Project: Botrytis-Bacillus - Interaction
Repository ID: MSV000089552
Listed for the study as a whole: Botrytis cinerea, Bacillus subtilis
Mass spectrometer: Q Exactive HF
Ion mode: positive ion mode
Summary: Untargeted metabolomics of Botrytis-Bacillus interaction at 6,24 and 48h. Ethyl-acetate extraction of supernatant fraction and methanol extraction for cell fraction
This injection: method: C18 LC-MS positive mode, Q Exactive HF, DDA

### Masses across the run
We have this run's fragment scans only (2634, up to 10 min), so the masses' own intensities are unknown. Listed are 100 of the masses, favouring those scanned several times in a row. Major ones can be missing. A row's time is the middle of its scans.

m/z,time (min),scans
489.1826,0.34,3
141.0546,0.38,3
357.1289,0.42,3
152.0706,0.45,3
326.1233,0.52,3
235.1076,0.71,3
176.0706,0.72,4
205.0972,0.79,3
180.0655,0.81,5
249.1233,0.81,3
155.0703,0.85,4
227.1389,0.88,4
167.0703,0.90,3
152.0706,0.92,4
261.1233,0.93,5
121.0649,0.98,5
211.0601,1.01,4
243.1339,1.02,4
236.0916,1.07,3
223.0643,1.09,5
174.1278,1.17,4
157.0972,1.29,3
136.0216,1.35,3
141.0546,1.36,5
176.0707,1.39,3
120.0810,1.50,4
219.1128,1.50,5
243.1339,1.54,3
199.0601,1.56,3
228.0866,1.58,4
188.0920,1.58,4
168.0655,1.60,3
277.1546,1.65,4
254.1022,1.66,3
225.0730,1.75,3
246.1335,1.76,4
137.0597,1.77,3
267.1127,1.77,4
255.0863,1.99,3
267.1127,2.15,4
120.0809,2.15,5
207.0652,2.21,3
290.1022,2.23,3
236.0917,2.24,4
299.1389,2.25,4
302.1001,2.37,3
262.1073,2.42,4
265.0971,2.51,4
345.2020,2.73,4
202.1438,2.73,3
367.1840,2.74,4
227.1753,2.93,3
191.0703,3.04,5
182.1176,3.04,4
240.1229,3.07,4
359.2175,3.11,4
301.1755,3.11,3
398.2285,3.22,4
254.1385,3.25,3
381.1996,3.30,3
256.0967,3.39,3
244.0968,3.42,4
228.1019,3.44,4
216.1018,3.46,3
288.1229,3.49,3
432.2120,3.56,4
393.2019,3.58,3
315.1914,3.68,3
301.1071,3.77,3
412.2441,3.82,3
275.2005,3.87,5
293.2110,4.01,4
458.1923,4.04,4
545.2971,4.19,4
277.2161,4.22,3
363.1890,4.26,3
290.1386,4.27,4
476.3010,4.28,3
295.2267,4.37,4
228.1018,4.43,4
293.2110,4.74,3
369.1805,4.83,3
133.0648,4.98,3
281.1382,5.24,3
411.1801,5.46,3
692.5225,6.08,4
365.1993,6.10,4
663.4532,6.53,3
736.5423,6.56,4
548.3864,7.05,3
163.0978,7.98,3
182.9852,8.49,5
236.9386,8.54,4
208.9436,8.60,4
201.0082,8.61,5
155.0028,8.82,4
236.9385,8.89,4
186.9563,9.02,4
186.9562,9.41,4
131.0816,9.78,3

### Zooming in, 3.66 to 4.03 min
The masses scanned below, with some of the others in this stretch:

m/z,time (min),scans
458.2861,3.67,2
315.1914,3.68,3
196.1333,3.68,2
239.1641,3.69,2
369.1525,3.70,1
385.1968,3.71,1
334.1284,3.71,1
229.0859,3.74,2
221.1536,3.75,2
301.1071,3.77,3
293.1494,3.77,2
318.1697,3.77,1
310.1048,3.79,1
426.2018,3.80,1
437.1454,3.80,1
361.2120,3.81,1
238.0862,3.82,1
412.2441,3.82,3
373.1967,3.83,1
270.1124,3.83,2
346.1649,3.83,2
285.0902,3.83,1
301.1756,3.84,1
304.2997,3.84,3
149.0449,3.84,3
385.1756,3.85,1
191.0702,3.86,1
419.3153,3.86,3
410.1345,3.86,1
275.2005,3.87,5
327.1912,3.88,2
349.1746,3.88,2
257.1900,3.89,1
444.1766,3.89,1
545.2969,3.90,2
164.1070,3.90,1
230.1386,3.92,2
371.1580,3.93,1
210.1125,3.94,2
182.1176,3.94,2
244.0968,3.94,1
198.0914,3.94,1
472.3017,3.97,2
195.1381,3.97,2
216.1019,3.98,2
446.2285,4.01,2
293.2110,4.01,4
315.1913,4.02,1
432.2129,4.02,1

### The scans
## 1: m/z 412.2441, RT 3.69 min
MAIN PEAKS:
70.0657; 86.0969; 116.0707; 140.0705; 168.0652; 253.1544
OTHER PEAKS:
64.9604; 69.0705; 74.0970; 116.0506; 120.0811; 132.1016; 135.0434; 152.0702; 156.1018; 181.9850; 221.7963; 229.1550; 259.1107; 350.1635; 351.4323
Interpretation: Likely formula C20H33N3O6 ([M+H]+, ion C20H34N3O6+).
Fragment ions: 69.0705 C5H9+; 70.0657 C4H8N+; 74.0970 C4H12N+; 86.0969 C5H12N+; 116.0707 C5H10NO2+; 132.1016 C6H14NO2+; 140.0705 C7H10NO2+; 152.0702 C8H10NO2+; 156.1018 C8H14NO2+; 168.0652 C8H10NO3+; 253.1544 C13H21N2O3+

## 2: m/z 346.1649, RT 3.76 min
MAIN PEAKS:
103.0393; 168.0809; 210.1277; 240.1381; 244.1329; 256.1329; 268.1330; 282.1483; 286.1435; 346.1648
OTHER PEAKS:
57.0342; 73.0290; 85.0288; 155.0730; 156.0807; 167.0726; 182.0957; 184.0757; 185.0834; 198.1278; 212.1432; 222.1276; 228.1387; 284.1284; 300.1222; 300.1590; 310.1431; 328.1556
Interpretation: Likely formula C19H23NO5 ([M+H]+, ion C19H24NO5+).
Fragment ions: 57.0342 C3H5O+; 73.0290 C3H5O2+; 85.0288 C4H5O2+; 103.0393 C4H7O3+; 155.0730 C11H9N+•; 156.0807 C11H10N+; 168.0809 C12H10N+; 184.0757 C12H10NO+; 198.1278 C14H16N+; 210.1277 C15H16N+; 212.1432 C15H18N+; 222.1276 C16H16N+; 228.1387 C15H18NO+; 240.1381 C16H18NO+; 244.1329 C15H18NO2+; 256.1329 C16H18NO2+; 268.1330 C17H18NO2+; 284.1284 C17H18NO3+; 328.1556 C19H22NO4+; 346.1648 C19H24NO5+ precursor

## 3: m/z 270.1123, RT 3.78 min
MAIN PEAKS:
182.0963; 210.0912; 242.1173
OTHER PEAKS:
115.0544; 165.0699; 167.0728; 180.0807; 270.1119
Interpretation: Likely formula C16H15NO3 ([M+H]+, ion C16H16NO3+).
Fragment ions: 165.0699 C13H9+; 180.0807 C13H10N+; 182.0963 C13H12N+; 210.0912 C14H12NO+; 242.1173 C15H16NO2+; 270.1119 C16H16NO3+ precursor

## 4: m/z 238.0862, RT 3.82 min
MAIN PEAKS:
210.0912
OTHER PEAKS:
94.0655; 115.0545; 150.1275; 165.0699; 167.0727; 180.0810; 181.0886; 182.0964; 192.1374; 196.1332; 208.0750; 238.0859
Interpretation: Ion formula C15H12NO2+; adduct and structure open.
Structure candidates, most likely first: Amfenac, Nc1c(CC(=O)O)cccc1C(=O)c1ccccc1 as [M+H-H2O]+, p=10%; 3-hydroxybenzo[b][1]benzazepine-11-carbaldehyde, O=CN1c2ccccc2C=Cc2cc(O)ccc21 as [M+H]+, p=4%; other, p=86%
Fragment ions: 165.0699 C13H9+; 182.0964 C13H12N+; 210.0912 C14H12NO+; 238.0859 C15H12NO2+ precursor

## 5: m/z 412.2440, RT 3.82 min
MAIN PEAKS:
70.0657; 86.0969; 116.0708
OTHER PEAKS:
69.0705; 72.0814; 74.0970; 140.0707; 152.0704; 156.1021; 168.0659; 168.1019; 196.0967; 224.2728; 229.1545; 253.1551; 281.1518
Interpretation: [M+H]+ of C20H33N3O6; a weak lead is CCCNC(=O)C1OC1C(=O)NC(C(=O)N1CCCC1C(=O)OCC)C(C)CC or something close to it. Class: Carboxylic acids and derivatives.
Fragment ions: 70.0657 C4H8N+; 74.0970 C4H12N+; 86.0969 C5H12N+; 116.0708 C5H10NO2+; 140.0707 C7H10NO2+; 156.1021 C8H14NO2+; 168.0659 C8H10NO3+; 168.1019 C9H14NO2+; 229.1545 C11H21N2O3+

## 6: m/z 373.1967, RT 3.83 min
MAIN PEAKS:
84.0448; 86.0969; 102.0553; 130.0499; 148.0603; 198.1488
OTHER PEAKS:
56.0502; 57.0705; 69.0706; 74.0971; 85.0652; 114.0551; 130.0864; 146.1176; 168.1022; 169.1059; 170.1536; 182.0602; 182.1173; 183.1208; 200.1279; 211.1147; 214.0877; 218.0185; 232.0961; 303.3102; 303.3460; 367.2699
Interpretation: Likely formula C17H28N2O7 ([M+H]+, ion C17H29N2O7+).
Fragment ions: 57.0705 C4H9+; 69.0706 C5H9+; 84.0448 C4H6NO+; 85.0652 C5H9O+; 86.0969 C5H12N+; 102.0553 C4H8NO2+; 114.0551 C5H8NO2+; 130.0499 C5H8NO3+; 148.0603 C5H10NO4+; 182.1173 C10H16NO2+; 198.1488 C11H20NO2+; 218.0185 C6H6N2O7+•

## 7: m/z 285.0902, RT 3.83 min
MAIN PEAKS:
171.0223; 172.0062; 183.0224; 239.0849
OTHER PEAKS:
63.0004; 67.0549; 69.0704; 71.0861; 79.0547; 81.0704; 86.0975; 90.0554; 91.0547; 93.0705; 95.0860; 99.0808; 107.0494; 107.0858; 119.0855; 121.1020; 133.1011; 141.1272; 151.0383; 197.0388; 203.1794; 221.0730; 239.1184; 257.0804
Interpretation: Likely formula C12H16N2O4S ([M+H]+, ion C12H17N2O4S+). Class: Carboxylic acids and derivatives.
Fragment ions: 69.0704 C5H9+; 71.0861 C5H11+; 79.0547 C6H7+; 90.0554 C3H8NO2+; 91.0547 C7H7+; 95.0860 C7H11+; 99.0808 C6H11O+; 107.0858 C8H11+; 133.1011 C10H13+; 141.1272 C9H17O+; 171.0223 C6H7N2O2S+; 172.0062 C6H6NO3S+; 183.0224 C7H7N2O2S+; 197.0388 C8H9N2O2S+; 239.0849 C11H15N2O2S+

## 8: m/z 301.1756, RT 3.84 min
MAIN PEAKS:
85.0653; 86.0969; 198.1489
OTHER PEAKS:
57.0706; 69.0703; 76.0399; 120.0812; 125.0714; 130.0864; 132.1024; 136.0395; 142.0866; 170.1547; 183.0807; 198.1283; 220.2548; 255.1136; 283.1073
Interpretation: Likely formula C14H24N2O5 ([M+H]+, ion C14H25N2O5+). Class: Carboxylic acids and derivatives.
Fragment ions: 57.0706 C4H9+; 76.0399 C2H6NO2+; 85.0653 C5H9O+; 86.0969 C5H12N+; 198.1489 C11H20NO2+

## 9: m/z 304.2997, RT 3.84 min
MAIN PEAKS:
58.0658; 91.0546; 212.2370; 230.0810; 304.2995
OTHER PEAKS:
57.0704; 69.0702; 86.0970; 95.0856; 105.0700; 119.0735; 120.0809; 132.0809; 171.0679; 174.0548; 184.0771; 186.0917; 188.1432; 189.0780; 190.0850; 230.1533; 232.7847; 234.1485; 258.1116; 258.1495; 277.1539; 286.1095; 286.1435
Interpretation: Benzododecinium, CCCCCCCCCCCC[N+](C)(C)Cc1ccccc1 or a close isomer (C21H38N, [M]+). Class: Benzene and substituted derivatives.
Fragment ions: 58.0658 C3H8N+; 86.0970 C5H12N+; 91.0546 C7H7+; 120.0809 C8H10N+; 212.2370 C14H30N+; 304.2995 C21H38N+ precursor

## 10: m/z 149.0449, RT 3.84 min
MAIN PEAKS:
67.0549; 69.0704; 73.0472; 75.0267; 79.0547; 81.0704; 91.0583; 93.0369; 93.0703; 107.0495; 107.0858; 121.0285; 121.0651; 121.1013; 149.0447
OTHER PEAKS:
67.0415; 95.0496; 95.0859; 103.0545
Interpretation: Ion formula probably C5H9O5+. This scan alone may not settle the call. Some main peaks are unassigned, so the spectrum may be mixed.

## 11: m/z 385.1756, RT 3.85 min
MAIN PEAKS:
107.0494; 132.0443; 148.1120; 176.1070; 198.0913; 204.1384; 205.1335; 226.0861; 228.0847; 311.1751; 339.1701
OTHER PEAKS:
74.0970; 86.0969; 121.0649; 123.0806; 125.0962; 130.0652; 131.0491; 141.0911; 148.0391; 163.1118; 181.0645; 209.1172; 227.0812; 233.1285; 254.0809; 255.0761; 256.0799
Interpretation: Likely formula C21H24N2O5 ([M+H]+, ion C21H25N2O5+).
Fragment ions: 74.0970 C4H12N+; 86.0969 C5H12N+; 107.0494 C7H7O+; 121.0649 C8H9O+; 123.0806 C8H11O+; 125.0962 C8H13O+; 130.0652 C9H8N+; 131.0491 C9H7O+; 132.0443 C8H6NO+; 141.0911 C8H13O2+; 148.0391 C8H6NO2+; 148.1120 C10H14N+; 163.1118 C11H15O+; 176.1070 C11H14NO+; 181.0645 C13H9O+; 198.0913 C13H12NO+; 204.1384 C13H18NO+; 205.1335 C12H17N2O+; 209.1172 C12H17O3+; 226.0861 C14H12NO2+; 227.0812 C13H11N2O2+; 233.1285 C13H17N2O2+; 254.0809 C15H12NO3+

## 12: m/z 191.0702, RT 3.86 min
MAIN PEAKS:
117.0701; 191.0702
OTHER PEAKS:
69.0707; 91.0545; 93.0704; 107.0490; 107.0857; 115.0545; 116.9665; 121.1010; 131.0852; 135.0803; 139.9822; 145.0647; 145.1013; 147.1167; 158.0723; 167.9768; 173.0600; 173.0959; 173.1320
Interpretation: Ion formula C11H11O3+; adduct and structure open.
Fragment ions: 115.0545 C9H7+; 117.0701 C9H9+; 145.0647 C10H9O+; 173.0600 C11H9O2+; 191.0702 C11H11O3+ precursor

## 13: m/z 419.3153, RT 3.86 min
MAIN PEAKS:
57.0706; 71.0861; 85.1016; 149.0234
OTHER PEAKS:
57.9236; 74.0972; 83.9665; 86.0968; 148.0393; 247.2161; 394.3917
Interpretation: Likely formula C26H42O4 ([M+H]+, ion C26H43O4+). Class: Benzene and substituted derivatives.
Fragment ions: 57.0706 C4H9+; 71.0861 C5H11+; 85.1016 C6H13+; 149.0234 C8H5O3+

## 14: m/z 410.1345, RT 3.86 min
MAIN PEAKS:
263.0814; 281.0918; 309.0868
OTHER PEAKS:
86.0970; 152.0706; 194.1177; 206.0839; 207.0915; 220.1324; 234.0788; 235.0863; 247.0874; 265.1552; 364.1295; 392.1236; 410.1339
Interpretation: Likely formula C21H19N3O6 ([M+H]+, ion C21H20N3O6+).
Structure candidates for C21H19N3O6 [M+H]+, most likely first: CC(O)C(NC(=O)c1cc2c([nH]c3ccccc32)c(-c2ccc(CO)o2)n1)C(=O)O (in silico), p=16%; other, p=84%
Fragment ions: 263.0814 C16H11N2O2+; 281.0918 C16H13N2O3+; 410.1339 C21H20N3O6+ precursor

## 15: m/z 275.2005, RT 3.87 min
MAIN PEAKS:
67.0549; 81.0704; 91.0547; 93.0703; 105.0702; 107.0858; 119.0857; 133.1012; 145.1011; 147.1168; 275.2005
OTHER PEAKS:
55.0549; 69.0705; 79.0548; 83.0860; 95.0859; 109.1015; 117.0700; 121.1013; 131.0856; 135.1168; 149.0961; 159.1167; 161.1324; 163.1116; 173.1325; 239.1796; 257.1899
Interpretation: Ion formula C18H27O2+; adduct and structure open. Class: Fatty Acyls.
Fragment ions: 55.0549 C4H7+; 67.0549 C5H7+; 69.0705 C5H9+; 79.0548 C6H7+; 81.0704 C6H9+; 83.0860 C6H11+; 91.0547 C7H7+; 93.0703 C7H9+; 95.0859 C7H11+; 105.0702 C8H9+; 107.0858 C8H11+; 109.1015 C8H13+; 117.0700 C9H9+; 119.0857 C9H11+; 121.1013 C9H13+; 131.0856 C10H11+; 133.1012 C10H13+; 135.1168 C10H15+; 145.1011 C11H13+; 147.1168 C11H15+; 149.0961 C10H13O+; 159.1167 C12H15+; 161.1324 C12H17+; 163.1116 C11H15O+; 173.1325 C13H17+; 239.1796 C18H23+; 257.1899 C18H25O+; 275.2005 C18H27O2+ precursor

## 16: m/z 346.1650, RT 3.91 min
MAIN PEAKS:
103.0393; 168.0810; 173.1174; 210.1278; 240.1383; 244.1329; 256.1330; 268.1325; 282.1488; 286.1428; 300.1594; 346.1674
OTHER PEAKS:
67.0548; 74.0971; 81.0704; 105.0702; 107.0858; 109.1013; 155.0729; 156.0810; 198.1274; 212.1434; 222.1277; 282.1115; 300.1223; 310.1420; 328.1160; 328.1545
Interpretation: Likely formula C19H23NO5 ([M+H]+, ion C19H24NO5+).
Fragment ions: 67.0548 C5H7+; 74.0971 C4H12N+; 81.0704 C6H9+; 103.0393 C4H7O3+; 105.0702 C8H9+; 107.0858 C8H11+; 109.1013 C8H13+; 155.0729 C11H9N+•; 156.0810 C11H10N+; 168.0810 C12H10N+; 173.1174 C9H17O3+; 198.1274 C14H16N+; 210.1278 C15H16N+; 212.1434 C15H18N+; 222.1277 C16H16N+; 240.1383 C16H18NO+; 244.1329 C15H18NO2+; 256.1330 C16H18NO2+; 282.1488 C18H20NO2+; 300.1594 C18H22NO3+; 328.1545 C19H22NO4+; 346.1674 C19H24NO5+ precursor

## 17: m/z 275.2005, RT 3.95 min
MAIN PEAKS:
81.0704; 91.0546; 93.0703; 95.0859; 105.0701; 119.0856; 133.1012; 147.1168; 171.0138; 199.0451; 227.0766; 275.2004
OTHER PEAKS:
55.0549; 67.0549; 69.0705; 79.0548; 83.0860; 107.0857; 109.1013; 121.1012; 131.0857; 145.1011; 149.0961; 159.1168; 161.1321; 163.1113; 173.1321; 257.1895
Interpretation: Ion formula C18H27O2+; adduct and structure open.
Fragment ions: 55.0549 C4H7+; 67.0549 C5H7+; 69.0705 C5H9+; 79.0548 C6H7+; 81.0704 C6H9+; 83.0860 C6H11+; 91.0546 C7H7+; 93.0703 C7H9+; 95.0859 C7H11+; 105.0701 C8H9+; 107.0857 C8H11+; 109.1013 C8H13+; 119.0856 C9H11+; 121.1012 C9H13+; 131.0857 C10H11+; 133.1012 C10H13+; 145.1011 C11H13+; 147.1168 C11H15+; 149.0961 C10H13O+; 159.1168 C12H15+; 161.1321 C12H17+; 163.1113 C11H15O+; 173.1321 C13H17+; 275.2004 C18H27O2+ precursor

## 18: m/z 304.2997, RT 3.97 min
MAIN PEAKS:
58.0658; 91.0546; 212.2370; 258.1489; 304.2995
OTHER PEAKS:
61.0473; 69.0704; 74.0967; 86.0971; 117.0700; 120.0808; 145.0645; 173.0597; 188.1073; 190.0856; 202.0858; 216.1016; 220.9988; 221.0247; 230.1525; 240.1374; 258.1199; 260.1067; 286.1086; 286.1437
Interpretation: Ion formula C21H38N+; adduct and structure open. Class: Benzene and substituted derivatives. This scan alone may not settle the call.
Fragment ions: 58.0658 C3H8N+; 86.0971 C5H12N+; 91.0546 C7H7+; 120.0808 C8H10N+; 212.2370 C14H30N+; 304.2995 C21H38N+ precursor

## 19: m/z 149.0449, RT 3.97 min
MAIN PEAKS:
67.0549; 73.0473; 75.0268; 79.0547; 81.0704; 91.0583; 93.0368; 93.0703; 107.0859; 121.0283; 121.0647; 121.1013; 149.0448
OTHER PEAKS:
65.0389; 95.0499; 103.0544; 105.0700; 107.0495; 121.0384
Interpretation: Small ions: 79.0547 C6H7+.

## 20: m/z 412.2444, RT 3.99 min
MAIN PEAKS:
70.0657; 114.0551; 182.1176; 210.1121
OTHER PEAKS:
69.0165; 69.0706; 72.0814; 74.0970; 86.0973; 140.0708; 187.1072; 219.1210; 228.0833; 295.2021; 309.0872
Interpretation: Likely formula C20H33N3O6 ([M+H]+, ion C20H34N3O6+). Class: Carboxylic acids and derivatives. This scan alone may not settle the call.
Fragment ions: 69.0706 C5H9+; 70.0657 C4H8N+; 74.0970 C4H12N+; 86.0973 C5H12N+; 114.0551 C5H8NO2+; 140.0708 C7H10NO2+; 182.1176 C10H16NO2+; 210.1121 C11H16NO3+; 295.2021 C16H27N2O3+

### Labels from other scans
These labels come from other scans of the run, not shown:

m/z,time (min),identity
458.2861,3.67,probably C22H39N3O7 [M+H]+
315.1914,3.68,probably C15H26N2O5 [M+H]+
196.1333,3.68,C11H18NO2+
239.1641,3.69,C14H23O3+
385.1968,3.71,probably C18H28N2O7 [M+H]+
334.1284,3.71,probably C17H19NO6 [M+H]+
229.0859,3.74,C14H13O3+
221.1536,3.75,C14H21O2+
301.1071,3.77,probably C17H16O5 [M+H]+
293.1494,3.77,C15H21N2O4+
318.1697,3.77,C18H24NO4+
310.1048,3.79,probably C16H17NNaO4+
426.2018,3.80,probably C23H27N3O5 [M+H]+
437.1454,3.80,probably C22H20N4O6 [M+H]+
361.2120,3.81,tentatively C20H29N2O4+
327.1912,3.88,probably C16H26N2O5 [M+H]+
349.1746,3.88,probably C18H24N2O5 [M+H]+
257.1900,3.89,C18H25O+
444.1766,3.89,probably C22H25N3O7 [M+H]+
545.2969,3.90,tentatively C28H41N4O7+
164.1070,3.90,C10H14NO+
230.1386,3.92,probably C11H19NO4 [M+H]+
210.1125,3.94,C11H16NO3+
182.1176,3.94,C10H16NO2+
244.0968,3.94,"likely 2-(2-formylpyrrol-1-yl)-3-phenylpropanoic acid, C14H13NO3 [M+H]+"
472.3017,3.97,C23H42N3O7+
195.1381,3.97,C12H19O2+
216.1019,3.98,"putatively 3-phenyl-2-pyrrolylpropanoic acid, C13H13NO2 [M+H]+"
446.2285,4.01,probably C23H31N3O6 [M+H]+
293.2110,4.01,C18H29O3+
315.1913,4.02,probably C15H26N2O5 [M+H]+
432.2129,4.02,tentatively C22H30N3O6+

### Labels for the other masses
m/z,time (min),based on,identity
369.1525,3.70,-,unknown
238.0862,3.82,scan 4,C15H12NO2+
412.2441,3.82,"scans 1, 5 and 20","tentatively CCCNC(=O)C1OC1C(=O)NC(C(=O)N1CCCC1C(=O)OCC)C(C)CC or an isomer, C20H33N3O6 [M+H]+"
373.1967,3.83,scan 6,probably C17H28N2O7 [M+H]+
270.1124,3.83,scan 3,probably C16H15NO3 [M+H]+
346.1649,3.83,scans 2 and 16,probably C19H23NO5 [M+H]+
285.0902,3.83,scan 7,probably C12H16N2O4S [M+H]+
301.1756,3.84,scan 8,probably C14H24N2O5 [M+H]+
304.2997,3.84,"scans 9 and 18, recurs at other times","Benzododecinium or an isomer, C21H38N [M]+, usually a lab contaminant (perhaps background, or a peak's tail)"
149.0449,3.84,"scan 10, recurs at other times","tentatively C5H9O5+ (the spectrum may be mixed) (perhaps background, or a peak's tail)"
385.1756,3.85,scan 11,probably C21H24N2O5 [M+H]+
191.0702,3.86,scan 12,C11H11O3+
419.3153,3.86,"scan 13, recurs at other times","probably C26H42O4 [M+H]+ (perhaps background, or a peak's tail)"
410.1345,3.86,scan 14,probably C21H19N3O6 [M+H]+
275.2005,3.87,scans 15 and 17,C18H27O2+
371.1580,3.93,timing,probably [M+Na]+ of the molecule that gives 349.1746 (C18H24N2O5)
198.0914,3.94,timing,probably [M+H-H2O]+ of the molecule that gives 216.1019 (putatively 3-phenyl-2-pyrrolylpropanoic acid)

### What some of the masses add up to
- At 3.88 min, 2 masses probably come from one molecule, C18H24N2O5: 349.1746 [M+H]+ and 371.1580 [M+Na]+.
- At 3.98 min, 2 masses probably come from one molecule, putatively 3-phenyl-2-pyrrolylpropanoic acid (C13H13NO2): 216.1019 [M+H]+ and 198.0914 [M+H-H2O]+.